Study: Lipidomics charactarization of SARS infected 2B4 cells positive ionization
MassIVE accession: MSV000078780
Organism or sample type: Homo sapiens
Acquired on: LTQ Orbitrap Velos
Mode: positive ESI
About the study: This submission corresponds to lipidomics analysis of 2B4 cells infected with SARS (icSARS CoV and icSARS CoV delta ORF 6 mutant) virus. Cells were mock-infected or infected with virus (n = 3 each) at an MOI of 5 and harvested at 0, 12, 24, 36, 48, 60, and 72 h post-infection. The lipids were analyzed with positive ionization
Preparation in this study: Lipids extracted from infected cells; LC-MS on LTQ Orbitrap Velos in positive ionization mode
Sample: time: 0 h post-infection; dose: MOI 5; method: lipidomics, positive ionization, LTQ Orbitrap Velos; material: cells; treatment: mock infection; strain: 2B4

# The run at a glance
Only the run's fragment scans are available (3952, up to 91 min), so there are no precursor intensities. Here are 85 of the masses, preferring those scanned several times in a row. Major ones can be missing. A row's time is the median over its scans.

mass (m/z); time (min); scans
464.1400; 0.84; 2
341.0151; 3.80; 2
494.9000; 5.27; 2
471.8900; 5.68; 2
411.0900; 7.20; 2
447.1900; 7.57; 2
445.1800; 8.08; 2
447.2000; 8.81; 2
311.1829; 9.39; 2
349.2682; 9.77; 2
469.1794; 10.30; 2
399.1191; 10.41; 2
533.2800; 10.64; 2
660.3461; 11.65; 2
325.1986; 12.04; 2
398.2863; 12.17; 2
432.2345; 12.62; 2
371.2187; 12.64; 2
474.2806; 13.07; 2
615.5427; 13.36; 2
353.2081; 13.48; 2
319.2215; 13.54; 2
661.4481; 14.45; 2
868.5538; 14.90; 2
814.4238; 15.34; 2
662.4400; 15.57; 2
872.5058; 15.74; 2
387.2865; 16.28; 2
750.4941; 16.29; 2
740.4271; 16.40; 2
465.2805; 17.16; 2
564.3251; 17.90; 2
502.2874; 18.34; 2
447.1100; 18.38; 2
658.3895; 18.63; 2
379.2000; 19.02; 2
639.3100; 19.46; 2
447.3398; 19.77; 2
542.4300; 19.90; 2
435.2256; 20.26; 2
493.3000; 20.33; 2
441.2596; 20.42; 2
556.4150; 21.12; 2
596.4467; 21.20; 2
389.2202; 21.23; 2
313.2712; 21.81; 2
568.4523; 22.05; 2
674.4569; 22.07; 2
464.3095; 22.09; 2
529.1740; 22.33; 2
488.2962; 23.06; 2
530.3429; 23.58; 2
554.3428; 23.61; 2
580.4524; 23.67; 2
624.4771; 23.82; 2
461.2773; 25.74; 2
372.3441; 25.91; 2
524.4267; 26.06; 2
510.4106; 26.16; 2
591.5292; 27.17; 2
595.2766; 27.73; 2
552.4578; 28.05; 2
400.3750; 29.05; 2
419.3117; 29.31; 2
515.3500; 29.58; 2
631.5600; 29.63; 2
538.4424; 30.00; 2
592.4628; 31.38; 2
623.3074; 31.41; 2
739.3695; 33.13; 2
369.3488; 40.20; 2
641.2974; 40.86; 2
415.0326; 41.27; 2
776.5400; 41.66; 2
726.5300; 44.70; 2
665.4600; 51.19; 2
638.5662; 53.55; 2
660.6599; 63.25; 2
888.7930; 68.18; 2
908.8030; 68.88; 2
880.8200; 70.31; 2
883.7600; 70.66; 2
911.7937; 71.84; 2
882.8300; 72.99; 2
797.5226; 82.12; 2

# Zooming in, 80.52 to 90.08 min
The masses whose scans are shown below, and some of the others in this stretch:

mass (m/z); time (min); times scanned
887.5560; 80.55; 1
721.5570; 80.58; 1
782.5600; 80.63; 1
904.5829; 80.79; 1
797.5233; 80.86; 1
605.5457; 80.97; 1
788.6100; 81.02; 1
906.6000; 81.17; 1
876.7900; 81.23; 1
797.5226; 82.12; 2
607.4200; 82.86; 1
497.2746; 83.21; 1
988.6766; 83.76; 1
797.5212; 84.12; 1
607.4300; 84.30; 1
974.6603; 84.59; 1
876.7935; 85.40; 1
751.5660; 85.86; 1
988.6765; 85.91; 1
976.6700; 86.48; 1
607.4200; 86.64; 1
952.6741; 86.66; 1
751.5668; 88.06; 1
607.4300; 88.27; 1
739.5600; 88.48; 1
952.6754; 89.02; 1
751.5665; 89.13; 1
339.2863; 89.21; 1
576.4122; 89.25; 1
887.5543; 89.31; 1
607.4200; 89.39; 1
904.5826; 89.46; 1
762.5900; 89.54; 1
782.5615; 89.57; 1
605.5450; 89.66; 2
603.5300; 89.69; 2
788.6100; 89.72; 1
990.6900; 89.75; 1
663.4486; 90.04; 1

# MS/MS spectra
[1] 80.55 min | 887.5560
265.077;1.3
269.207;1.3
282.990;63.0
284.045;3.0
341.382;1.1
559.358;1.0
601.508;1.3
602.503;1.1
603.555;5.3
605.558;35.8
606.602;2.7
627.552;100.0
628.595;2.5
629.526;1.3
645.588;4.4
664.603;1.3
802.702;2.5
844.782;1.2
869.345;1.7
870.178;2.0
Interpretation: Ion formula probably C47H84O13P+. This ion alone may not settle the call. Confidence 0.68.
Peak assignments: 603.555 = C36H75O6+ | 627.552 = C38H75O6+

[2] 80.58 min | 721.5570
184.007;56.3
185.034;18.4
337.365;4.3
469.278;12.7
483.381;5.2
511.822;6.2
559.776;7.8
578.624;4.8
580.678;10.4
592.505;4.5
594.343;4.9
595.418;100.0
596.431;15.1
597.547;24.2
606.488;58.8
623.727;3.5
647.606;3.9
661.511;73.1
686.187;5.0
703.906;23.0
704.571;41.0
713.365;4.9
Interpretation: Formula candidates: C42H78N2O5P+, score 0.08. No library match.

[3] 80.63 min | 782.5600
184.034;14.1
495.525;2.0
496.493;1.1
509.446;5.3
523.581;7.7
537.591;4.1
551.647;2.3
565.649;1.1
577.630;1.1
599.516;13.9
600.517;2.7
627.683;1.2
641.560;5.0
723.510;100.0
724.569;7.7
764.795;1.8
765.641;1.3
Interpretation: Ion formula probably C44H81NO8P+. This scan alone may not settle the call. Some main peaks are unassigned, so the spectrum may be mixed.

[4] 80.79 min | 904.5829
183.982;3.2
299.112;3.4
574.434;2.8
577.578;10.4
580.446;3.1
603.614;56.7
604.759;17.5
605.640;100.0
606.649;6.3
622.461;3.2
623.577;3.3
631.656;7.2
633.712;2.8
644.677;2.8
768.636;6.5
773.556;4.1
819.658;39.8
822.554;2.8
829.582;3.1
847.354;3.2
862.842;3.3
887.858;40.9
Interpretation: Ion formula probably C47H87NO13P+. This scan alone may not settle the call.

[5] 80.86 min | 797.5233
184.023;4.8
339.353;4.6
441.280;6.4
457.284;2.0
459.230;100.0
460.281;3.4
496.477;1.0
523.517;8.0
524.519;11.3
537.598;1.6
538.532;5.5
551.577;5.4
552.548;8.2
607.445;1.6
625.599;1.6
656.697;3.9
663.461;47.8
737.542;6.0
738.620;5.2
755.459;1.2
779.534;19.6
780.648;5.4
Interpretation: Ion formula probably C42H79NaO10P+. This scan alone may not settle the call. Confidence 0.71.
Peak assignments: 459.230 = C19H40O10P+

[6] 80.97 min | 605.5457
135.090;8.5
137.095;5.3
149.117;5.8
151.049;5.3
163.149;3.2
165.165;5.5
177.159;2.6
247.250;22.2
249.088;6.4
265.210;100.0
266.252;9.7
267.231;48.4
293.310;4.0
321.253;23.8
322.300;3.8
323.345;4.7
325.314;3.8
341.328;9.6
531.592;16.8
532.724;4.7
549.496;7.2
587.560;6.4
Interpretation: Composition C39H73O4+; not identified further. This scan alone may not settle the call.

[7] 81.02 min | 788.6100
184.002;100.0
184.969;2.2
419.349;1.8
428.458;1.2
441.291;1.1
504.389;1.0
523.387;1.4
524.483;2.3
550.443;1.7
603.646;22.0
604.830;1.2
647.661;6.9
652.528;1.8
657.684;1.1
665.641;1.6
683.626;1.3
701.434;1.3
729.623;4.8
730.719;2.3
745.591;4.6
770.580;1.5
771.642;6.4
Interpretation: Ion formula probably C44H87NO8P+. This scan alone may not settle the call.

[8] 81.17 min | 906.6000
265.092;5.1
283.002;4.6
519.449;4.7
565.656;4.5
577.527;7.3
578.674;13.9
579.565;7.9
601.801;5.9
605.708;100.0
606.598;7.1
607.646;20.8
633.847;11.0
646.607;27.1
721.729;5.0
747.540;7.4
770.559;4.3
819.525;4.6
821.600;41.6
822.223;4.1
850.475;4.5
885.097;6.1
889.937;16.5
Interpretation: Ion formula probably C47H89NO13P+. This ion alone may not settle the call.

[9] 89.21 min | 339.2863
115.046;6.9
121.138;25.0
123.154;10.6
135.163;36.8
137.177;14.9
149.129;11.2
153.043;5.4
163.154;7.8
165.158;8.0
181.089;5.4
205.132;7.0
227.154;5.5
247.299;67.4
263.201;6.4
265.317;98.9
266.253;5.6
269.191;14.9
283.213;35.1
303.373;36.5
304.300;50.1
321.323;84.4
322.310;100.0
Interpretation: Composition C21H39O3+; not identified further. This scan alone may not settle the call. Some main peaks are unassigned, so the spectrum may be mixed.

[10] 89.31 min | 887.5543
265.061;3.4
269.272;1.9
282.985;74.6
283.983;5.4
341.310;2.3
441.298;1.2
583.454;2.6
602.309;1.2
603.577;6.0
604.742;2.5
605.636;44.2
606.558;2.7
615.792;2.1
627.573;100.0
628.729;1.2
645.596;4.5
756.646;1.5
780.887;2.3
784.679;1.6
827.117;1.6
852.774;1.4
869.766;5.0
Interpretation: Ion formula probably C47H84O13P+. This scan alone may not settle the call.

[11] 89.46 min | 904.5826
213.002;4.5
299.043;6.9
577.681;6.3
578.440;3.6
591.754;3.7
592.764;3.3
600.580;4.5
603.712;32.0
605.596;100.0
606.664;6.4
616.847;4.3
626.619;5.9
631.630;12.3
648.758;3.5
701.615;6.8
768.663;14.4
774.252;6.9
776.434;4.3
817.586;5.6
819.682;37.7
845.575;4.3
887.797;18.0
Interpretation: A weak lead: PI 38:4, C47H83O13P, [M+NH4]+.

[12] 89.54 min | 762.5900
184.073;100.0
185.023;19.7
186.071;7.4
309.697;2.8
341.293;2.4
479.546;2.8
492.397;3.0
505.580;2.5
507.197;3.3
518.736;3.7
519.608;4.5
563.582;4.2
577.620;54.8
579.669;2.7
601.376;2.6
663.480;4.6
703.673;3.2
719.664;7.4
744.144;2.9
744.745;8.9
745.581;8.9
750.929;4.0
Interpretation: [M+H]+ of PC 34:0, C42H84NO8P (rule-based lipid annotation).
Peak assignments: 185.023 = C7H8NO3P+•

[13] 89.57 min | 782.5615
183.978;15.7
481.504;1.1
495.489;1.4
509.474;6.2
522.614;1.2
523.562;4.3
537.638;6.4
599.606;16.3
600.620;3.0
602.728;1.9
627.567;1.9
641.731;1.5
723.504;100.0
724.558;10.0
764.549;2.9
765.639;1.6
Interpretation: Ion formula probably C44H81NO8P+. Some main peaks are unassigned, so the spectrum may be mixed.

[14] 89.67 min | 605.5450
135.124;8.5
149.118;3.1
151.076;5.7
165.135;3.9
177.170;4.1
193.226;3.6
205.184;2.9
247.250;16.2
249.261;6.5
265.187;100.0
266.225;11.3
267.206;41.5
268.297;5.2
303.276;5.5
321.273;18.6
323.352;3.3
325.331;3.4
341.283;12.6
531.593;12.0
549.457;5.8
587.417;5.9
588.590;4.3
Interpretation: Composition C39H73O4+; not identified further. This scan alone may not settle the call.

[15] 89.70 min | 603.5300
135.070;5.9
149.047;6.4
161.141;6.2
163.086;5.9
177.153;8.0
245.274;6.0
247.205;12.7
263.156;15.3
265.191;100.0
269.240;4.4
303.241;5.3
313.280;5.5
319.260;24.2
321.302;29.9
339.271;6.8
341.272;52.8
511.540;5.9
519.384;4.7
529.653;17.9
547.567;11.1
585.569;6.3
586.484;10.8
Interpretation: Ion formula probably C39H71O4+.

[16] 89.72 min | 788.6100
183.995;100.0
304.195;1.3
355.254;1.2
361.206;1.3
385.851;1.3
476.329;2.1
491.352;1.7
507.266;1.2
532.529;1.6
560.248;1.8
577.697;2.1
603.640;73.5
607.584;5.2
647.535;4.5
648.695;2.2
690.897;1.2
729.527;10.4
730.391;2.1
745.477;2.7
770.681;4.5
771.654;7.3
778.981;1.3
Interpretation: Ion formula probably C44H87NO8P+. This scan alone may not settle the call.

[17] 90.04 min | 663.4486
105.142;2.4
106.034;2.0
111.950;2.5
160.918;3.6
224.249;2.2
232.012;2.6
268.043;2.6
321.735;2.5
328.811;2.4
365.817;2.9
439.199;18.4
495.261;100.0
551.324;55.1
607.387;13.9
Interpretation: Likely Tris(2,4-di-tert-butylphenyl)phosphate, CC(C)(C)c1ccc(OP(=O)(Oc2ccc(C(C)(C)C)cc2C(C)(C)C)Oc2ccc(C(C)(C)C)cc2C(C)(C)C)c(C(C)(C)C)c1 or a close isomer (C42H63O4P, [M+H]+). Confidence 0.75. Class: Organic phosphoric acids and derivatives.
Peak assignments: 439.199 = C26H32O4P+ | 495.261 = C30H40O4P+ | 551.324 = C34H48O4P+ | 607.387 = C38H56O4P+
Structure candidates for C42H63O4P [M+H]+, most likely first: Tris(2,4-di-tert-butylphenyl)phosphate, CC(C)(C)c1ccc(OP(=O)(Oc2ccc(C(C)(C)C)cc2C(C)(C)C)Oc2ccc(C(C)(C)C)cc2C(C)(C)C)c(C(C)(C)C)c1: 0.43 | tris(3,5-ditert-butylphenyl) phosphate, CC(C)(C)c1cc(OP(=O)(Oc2cc(C(C)(C)C)cc(C(C)(C)C)c2)Oc2cc(C(C)(C)C)cc(C(C)(C)C)c2)cc(C(C)(C)C)c1: 0.04 | something else: 0.53

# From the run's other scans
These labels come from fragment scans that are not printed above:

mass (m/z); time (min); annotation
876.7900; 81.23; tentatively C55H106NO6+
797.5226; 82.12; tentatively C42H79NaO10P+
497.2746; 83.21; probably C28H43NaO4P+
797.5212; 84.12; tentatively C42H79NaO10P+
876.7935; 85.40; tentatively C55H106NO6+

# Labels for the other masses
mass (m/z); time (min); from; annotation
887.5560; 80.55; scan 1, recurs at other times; tentatively C47H84O13P+ (perhaps background, or a peak's tail)
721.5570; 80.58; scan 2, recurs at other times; not assigned (perhaps background, or a peak's tail)
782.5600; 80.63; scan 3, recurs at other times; tentatively C44H81NO8P+ (the spectrum may be mixed) (perhaps background, or a peak's tail)
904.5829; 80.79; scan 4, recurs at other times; tentatively C47H87NO13P+ (perhaps background, or a peak's tail)
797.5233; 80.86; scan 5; tentatively C42H79NaO10P+
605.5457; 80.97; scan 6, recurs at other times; probably C39H73O4+ (perhaps background, or a peak's tail)
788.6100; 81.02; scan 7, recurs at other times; tentatively C44H87NO8P+ (perhaps background, or a peak's tail)
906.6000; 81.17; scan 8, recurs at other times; tentatively C47H89NO13P+ (perhaps background, or a peak's tail)
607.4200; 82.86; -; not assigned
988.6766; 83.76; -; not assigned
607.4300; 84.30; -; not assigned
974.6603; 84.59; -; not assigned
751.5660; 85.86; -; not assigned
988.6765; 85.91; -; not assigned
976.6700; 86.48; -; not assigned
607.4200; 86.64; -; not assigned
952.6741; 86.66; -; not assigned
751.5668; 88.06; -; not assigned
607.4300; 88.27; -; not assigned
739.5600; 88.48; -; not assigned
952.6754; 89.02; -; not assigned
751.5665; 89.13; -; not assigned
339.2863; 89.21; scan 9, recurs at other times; probably C21H39O3+ (the spectrum may be mixed) (perhaps background, or a peak's tail)
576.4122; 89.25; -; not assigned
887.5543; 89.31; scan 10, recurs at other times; tentatively C47H84O13P+ (perhaps background, or a peak's tail)
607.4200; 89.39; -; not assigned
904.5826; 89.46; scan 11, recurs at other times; tentatively PI 38:4, C47H83O13P [M+NH4]+ (perhaps background, or a peak's tail)
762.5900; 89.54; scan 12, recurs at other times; PC 34:0, C42H84NO8P [M+H]+ (perhaps background, or a peak's tail)
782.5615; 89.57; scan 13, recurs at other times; tentatively C44H81NO8P+ (the spectrum may be mixed) (perhaps background, or a peak's tail)
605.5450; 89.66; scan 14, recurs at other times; probably C39H73O4+ (perhaps background, or a peak's tail)
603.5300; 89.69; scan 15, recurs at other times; tentatively C39H71O4+ (perhaps background, or a peak's tail)
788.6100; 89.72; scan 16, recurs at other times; tentatively C44H87NO8P+ (perhaps background, or a peak's tail)
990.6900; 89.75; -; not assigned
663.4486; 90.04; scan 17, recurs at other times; likely Tris(2,4-di-tert-butylphenyl)phosphate or an isomer, C42H63O4P [M+H]+, usually a lab contaminant (perhaps background, or a peak's tail)